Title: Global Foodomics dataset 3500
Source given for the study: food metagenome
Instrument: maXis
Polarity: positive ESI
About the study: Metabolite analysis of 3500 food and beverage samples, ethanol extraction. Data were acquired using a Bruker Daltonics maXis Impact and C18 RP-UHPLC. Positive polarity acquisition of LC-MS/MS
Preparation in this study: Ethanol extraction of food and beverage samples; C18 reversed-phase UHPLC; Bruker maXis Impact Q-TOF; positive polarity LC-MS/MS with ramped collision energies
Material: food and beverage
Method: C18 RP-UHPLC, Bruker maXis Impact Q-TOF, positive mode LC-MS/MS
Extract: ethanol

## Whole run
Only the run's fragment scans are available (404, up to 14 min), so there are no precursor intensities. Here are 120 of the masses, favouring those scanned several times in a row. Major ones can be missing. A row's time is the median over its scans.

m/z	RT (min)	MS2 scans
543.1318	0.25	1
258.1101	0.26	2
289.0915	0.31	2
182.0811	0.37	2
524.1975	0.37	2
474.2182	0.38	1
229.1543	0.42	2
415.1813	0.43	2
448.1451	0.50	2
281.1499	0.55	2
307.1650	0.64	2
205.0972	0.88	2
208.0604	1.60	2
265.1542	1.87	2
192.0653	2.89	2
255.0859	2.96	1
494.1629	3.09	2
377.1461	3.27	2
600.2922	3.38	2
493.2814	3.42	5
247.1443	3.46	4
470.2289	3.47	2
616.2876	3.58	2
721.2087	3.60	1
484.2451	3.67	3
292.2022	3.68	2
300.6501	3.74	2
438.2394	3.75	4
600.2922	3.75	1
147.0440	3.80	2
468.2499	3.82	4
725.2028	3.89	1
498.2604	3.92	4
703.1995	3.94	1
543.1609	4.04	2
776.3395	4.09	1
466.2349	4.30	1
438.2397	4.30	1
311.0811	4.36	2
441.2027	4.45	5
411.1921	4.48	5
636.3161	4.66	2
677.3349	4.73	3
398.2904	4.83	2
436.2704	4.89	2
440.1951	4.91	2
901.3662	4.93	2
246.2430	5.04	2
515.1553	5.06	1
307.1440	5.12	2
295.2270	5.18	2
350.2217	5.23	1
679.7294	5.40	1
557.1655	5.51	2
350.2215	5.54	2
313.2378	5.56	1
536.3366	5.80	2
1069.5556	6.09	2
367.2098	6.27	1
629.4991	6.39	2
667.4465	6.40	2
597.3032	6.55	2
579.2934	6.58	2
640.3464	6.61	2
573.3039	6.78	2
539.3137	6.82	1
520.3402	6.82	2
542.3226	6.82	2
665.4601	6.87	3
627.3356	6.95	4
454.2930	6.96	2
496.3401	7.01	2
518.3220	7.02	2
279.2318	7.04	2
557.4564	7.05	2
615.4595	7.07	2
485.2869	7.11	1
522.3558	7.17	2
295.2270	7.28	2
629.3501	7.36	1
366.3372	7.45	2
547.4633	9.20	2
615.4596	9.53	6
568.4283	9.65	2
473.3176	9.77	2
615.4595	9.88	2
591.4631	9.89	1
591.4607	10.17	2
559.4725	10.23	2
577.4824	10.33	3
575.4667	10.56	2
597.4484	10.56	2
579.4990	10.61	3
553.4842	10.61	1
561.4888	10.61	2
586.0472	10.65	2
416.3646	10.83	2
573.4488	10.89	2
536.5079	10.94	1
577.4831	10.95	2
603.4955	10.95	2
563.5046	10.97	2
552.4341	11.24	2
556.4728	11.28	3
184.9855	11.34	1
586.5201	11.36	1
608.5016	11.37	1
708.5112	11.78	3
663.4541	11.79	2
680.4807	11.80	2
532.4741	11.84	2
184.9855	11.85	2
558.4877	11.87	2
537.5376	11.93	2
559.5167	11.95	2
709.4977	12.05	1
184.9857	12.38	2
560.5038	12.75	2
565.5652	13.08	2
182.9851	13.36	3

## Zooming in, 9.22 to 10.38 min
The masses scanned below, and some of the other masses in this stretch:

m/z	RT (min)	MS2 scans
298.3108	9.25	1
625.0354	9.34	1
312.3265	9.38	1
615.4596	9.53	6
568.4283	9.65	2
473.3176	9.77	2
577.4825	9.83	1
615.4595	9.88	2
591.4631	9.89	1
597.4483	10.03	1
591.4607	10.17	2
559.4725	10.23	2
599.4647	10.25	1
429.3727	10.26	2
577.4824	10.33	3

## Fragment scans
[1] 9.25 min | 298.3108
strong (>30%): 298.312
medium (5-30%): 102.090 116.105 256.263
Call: C19H40NO+; most likely C19H39NO as [M+H]+. No structure assigned. (p = 0.99). Class: Fatty Acyls.
Assigned peaks:
- m/z 298.312 C19H40NO+ precursor
- m/z 256.263 C16H34NO+ (C3H6 lost)
- m/z 102.090 C5H12NO+

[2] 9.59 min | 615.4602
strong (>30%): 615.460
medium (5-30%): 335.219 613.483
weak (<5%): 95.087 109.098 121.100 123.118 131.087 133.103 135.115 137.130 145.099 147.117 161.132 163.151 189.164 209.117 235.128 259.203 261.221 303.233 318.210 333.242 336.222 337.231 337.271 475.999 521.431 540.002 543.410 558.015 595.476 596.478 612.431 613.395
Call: The ion is C36H64NaO6+. (p = 0.95). Class: Fatty Acyls.
Assigned peaks:
- m/z 615.460 C36H64NaO6+ precursor
- m/z 521.431 C34H58NaO2+ (C2H6O4 lost)
- m/z 337.271 C19H38NaO3+
- m/z 335.219 C18H32NaO4+
- m/z 333.242 C21H33O3+
- m/z 303.233 C20H31O2+
- m/z 261.221 C18H29O+
- m/z 259.203 C16H28NaO+
- m/z 209.117 C12H17O3+
- m/z 189.164 C14H21+
- m/z 161.132 C12H17+
- m/z 147.117 C11H15+

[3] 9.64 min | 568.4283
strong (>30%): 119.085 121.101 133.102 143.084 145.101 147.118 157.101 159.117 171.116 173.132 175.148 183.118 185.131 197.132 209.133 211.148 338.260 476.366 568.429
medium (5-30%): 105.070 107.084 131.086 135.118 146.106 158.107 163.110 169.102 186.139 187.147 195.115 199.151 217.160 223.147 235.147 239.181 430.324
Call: Low-mass fragments fit 173.132 C13H17+, 171.116 C13H15+, 159.117 C12H15+, 157.101 C12H13+, 145.101 C11H13+, 133.102 C10H13+, 131.086 C10H11+, 121.101 C9H13+, 119.085 C9H11+, 105.070 C8H9+. No formula scored well. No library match.

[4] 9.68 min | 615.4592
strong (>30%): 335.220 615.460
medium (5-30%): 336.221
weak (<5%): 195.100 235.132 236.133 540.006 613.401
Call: Tentative composition C36H64NaO6+. A better scan would help confirm this. (p = 0.71).
Assigned peaks:
- m/z 615.460 C36H64NaO6+ precursor
- m/z 335.220 C18H32NaO4+
- m/z 235.132 C14H19O3+
- m/z 195.100 C9H16NaO3+

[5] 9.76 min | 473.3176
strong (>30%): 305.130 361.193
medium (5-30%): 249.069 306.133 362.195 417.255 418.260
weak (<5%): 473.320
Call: C29H46O3P+; most likely C29H45O3P as [M+H]+. No structure assigned. (p = 0.94). Class: Benzene and substituted derivatives.
Possible structures for C29H45O3P [M+H]+ (probability):
- 0.25 CC(C)(C)c1ccc(OP(C)(=O)Oc2ccc(C(C)(C)C)cc2C(C)(C)C)c(C(C)(C)C)c1
- 0.14 bis(2,4-ditert-butylphenyl) methyl phosphite, COP(Oc1ccc(C(C)(C)C)cc1C(C)(C)C)Oc1ccc(C(C)(C)C)cc1C(C)(C)C
- 0.11 Cc1cc(C(C)(C)C)c(OP(O)Oc2ccc(C(C)(C)C)cc2C(C)(C)C)c(C(C)(C)C)c1
- 0.50 not listed
Assigned peaks:
- m/z 473.320 C29H46O3P+ precursor
- m/z 417.255 C25H38O3P+ (C4H8 lost)
- m/z 361.193 C21H30O3P+
- m/z 305.130 C17H22O3P+

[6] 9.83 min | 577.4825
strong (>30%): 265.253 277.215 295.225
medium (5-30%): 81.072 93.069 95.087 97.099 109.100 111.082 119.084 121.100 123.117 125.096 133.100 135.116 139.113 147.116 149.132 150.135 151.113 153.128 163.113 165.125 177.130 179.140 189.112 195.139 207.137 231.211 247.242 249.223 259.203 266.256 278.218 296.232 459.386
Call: Tentative composition C36H65O5+. The call may need more than this one scan. (p = 0.71).
Assigned peaks:
- m/z 277.215 C18H29O2+
- m/z 265.253 C18H33O+
- m/z 247.242 C18H31+
- m/z 231.211 C17H27+
- m/z 189.112 C9H17O4+
- m/z 153.128 C10H17O+
- m/z 149.132 C11H17+
- m/z 147.116 C11H15+
- m/z 135.116 C10H15+
- m/z 125.096 C8H13O+
- m/z 123.117 C9H15+
- m/z 109.100 C8H13+
- m/z 93.069 C7H9+

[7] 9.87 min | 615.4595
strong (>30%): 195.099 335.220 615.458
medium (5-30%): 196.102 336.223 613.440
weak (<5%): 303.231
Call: Tentative composition C36H64NaO6+. (p = 0.74).
Assigned peaks:
- m/z 615.458 C36H64NaO6+ precursor
- m/z 335.220 C18H32NaO4+
- m/z 195.099 C9H16NaO3+

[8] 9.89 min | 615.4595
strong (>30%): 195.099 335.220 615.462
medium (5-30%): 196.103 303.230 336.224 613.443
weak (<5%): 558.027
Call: Tentative composition C36H64NaO6+. (p = 0.74).
Assigned peaks:
- m/z 615.462 C36H64NaO6+ precursor
- m/z 335.220 C18H32NaO4+
- m/z 303.230 C18H32NaO2+
- m/z 195.099 C9H16NaO3+

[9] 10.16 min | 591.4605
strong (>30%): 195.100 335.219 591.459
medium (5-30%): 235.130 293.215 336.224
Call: Tentative composition C34H64NaO6+. (p = 0.79).
Assigned peaks:
- m/z 591.459 C34H64NaO6+ precursor
- m/z 335.219 C18H32NaO4+
- m/z 235.130 C12H20NaO3+
- m/z 195.100 C9H16NaO3+

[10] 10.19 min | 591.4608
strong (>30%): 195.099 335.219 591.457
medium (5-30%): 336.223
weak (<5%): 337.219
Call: Tentative composition C34H64NaO6+. A better scan would help confirm this. (p = 0.78).
Assigned peaks:
- m/z 591.457 C34H64NaO6+ precursor
- m/z 335.219 C18H32NaO4+
- m/z 195.099 C9H16NaO3+

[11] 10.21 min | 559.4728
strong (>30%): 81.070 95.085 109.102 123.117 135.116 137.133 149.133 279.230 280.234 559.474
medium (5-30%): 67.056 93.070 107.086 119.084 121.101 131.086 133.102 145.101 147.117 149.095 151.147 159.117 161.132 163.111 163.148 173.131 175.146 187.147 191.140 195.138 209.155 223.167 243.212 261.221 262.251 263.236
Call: The ion is C36H63O4+. (p = 0.94). Class: Fatty Acyls.
Assigned peaks:
- m/z 559.474 C36H63O4+ precursor
- m/z 263.236 C18H31O+
- m/z 261.221 C18H29O+
- m/z 243.212 C18H27+
- m/z 195.138 C12H19O2+
- m/z 187.147 C14H19+
- m/z 163.148 C12H19+
- m/z 161.132 C12H17+
- m/z 159.117 C12H15+
- m/z 149.133 C11H17+
- m/z 147.117 C11H15+
- m/z 145.101 C11H13+
- m/z 137.133 C10H17+
- m/z 135.116 C10H15+
- m/z 133.102 C10H13+
- m/z 131.086 C10H11+
- m/z 123.117 C9H15+
- m/z 121.101 C9H13+
- m/z 109.102 C8H13+
- m/z 107.086 C8H11+
- m/z 95.085 C7H11+
- m/z 93.070 C7H9+
- m/z 81.070 C6H9+

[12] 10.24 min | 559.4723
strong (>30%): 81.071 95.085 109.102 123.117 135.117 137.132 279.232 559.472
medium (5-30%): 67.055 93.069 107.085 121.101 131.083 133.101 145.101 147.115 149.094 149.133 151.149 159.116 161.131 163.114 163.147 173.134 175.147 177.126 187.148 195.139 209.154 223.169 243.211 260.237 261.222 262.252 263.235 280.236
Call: Tentative composition C36H63O4+. (p = 0.82).
Assigned peaks:
- m/z 559.472 C36H63O4+ precursor
- m/z 279.232 C18H31O2+
- m/z 261.222 C18H29O+
- m/z 243.211 C18H27+
- m/z 223.169 C14H23O2+
- m/z 209.154 C13H21O2+
- m/z 195.139 C12H19O2+
- m/z 187.148 C14H19+
- m/z 163.147 C12H19+
- m/z 159.116 C12H15+
- m/z 151.149 C11H19+
- m/z 149.133 C11H17+
- m/z 145.101 C11H13+
- m/z 137.132 C10H17+
- m/z 135.117 C10H15+
- m/z 133.101 C10H13+
- m/z 123.117 C9H15+
- m/z 121.101 C9H13+
- m/z 109.102 C8H13+
- m/z 107.085 C8H11+
- m/z 95.085 C7H11+
- m/z 93.069 C7H9+
- m/z 81.071 C6H9+
- m/z 67.055 C5H7+

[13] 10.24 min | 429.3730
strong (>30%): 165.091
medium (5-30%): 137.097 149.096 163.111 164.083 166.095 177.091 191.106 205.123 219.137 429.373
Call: C29H49O2+; most likely C29H48O2 as [M+H]+. No structure assigned. (p = 0.74). Class: Prenol lipids.
Assigned peaks:
- m/z 429.373 C29H49O2+ precursor
- m/z 219.137 C14H19O2+
- m/z 205.123 C13H17O2+
- m/z 191.106 C12H15O2+
- m/z 177.091 C11H13O2+
- m/z 165.091 C10H13O2+
- m/z 164.083 C10H12O2+•
- m/z 163.111 C11H15O+
- m/z 149.096 C10H13O+
- m/z 137.097 C9H13O+

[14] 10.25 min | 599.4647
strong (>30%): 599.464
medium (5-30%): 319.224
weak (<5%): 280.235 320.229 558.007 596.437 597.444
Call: Tentative composition C36H64NaO5+. Another ion of the same compound would help confirm this. (p = 0.88).
Assigned peaks:
- m/z 599.464 C36H64NaO5+ precursor
- m/z 319.224 C18H32NaO3+

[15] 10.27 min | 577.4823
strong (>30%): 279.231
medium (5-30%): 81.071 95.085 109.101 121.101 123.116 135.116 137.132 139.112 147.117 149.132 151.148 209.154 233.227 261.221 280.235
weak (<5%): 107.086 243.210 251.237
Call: Tentative composition C36H65O5+. (p = 0.90).
Assigned peaks:
- m/z 279.231 C18H31O2+
- m/z 261.221 C18H29O+
- m/z 251.237 C17H31O+
- m/z 243.210 C18H27+
- m/z 233.227 C17H29+
- m/z 209.154 C13H21O2+
- m/z 151.148 C11H19+
- m/z 149.132 C11H17+
- m/z 147.117 C11H15+
- m/z 139.112 C9H15O+
- m/z 137.132 C10H17+
- m/z 135.116 C10H15+
- m/z 123.116 C9H15+
- m/z 121.101 C9H13+
- m/z 109.101 C8H13+
- m/z 107.086 C8H11+
- m/z 95.085 C7H11+

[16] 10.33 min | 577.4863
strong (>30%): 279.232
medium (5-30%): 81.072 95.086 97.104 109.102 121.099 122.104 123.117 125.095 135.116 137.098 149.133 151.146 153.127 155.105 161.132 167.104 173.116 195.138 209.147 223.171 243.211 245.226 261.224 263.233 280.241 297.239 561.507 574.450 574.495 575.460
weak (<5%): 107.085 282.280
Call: Low-mass fragments fit 161.132 C12H17+, 149.133 C11H17+, 135.116 C10H15+, 123.117 C9H15+, 95.086 C7H11+. No formula scored well. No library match.

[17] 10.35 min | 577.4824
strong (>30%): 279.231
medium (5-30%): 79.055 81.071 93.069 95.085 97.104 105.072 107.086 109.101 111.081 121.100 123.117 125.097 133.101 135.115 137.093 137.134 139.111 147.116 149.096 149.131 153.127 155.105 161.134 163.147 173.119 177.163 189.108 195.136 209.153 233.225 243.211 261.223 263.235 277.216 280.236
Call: Low-mass fragments fit 153.127 C10H17O+, 149.096 C10H13O+, 147.116 C11H15+, 139.111 C9H15O+, 133.101 C10H13+, 111.081 C7H11O+, 109.101 C8H13+, 95.085 C7H11+. No formula scored well. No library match.

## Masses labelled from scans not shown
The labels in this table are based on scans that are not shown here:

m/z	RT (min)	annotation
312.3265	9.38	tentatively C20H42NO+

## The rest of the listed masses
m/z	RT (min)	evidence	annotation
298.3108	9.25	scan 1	probably C19H39NO [M+H]+
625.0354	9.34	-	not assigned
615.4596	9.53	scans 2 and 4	C36H64NaO6+
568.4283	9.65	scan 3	not assigned
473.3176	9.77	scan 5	probably C29H45O3P [M+H]+
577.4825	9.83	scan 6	tentatively C36H65O5+
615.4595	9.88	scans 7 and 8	tentatively C36H64NaO6+
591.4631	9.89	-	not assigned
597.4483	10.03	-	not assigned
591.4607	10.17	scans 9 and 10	tentatively C34H64NaO6+
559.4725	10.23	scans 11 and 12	C36H63O4+
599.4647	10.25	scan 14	tentatively C36H64NaO5+
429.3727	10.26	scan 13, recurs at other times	probably C29H48O2 [M+H]+ (perhaps background, or a peak's tail)
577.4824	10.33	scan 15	tentatively C36H65O5+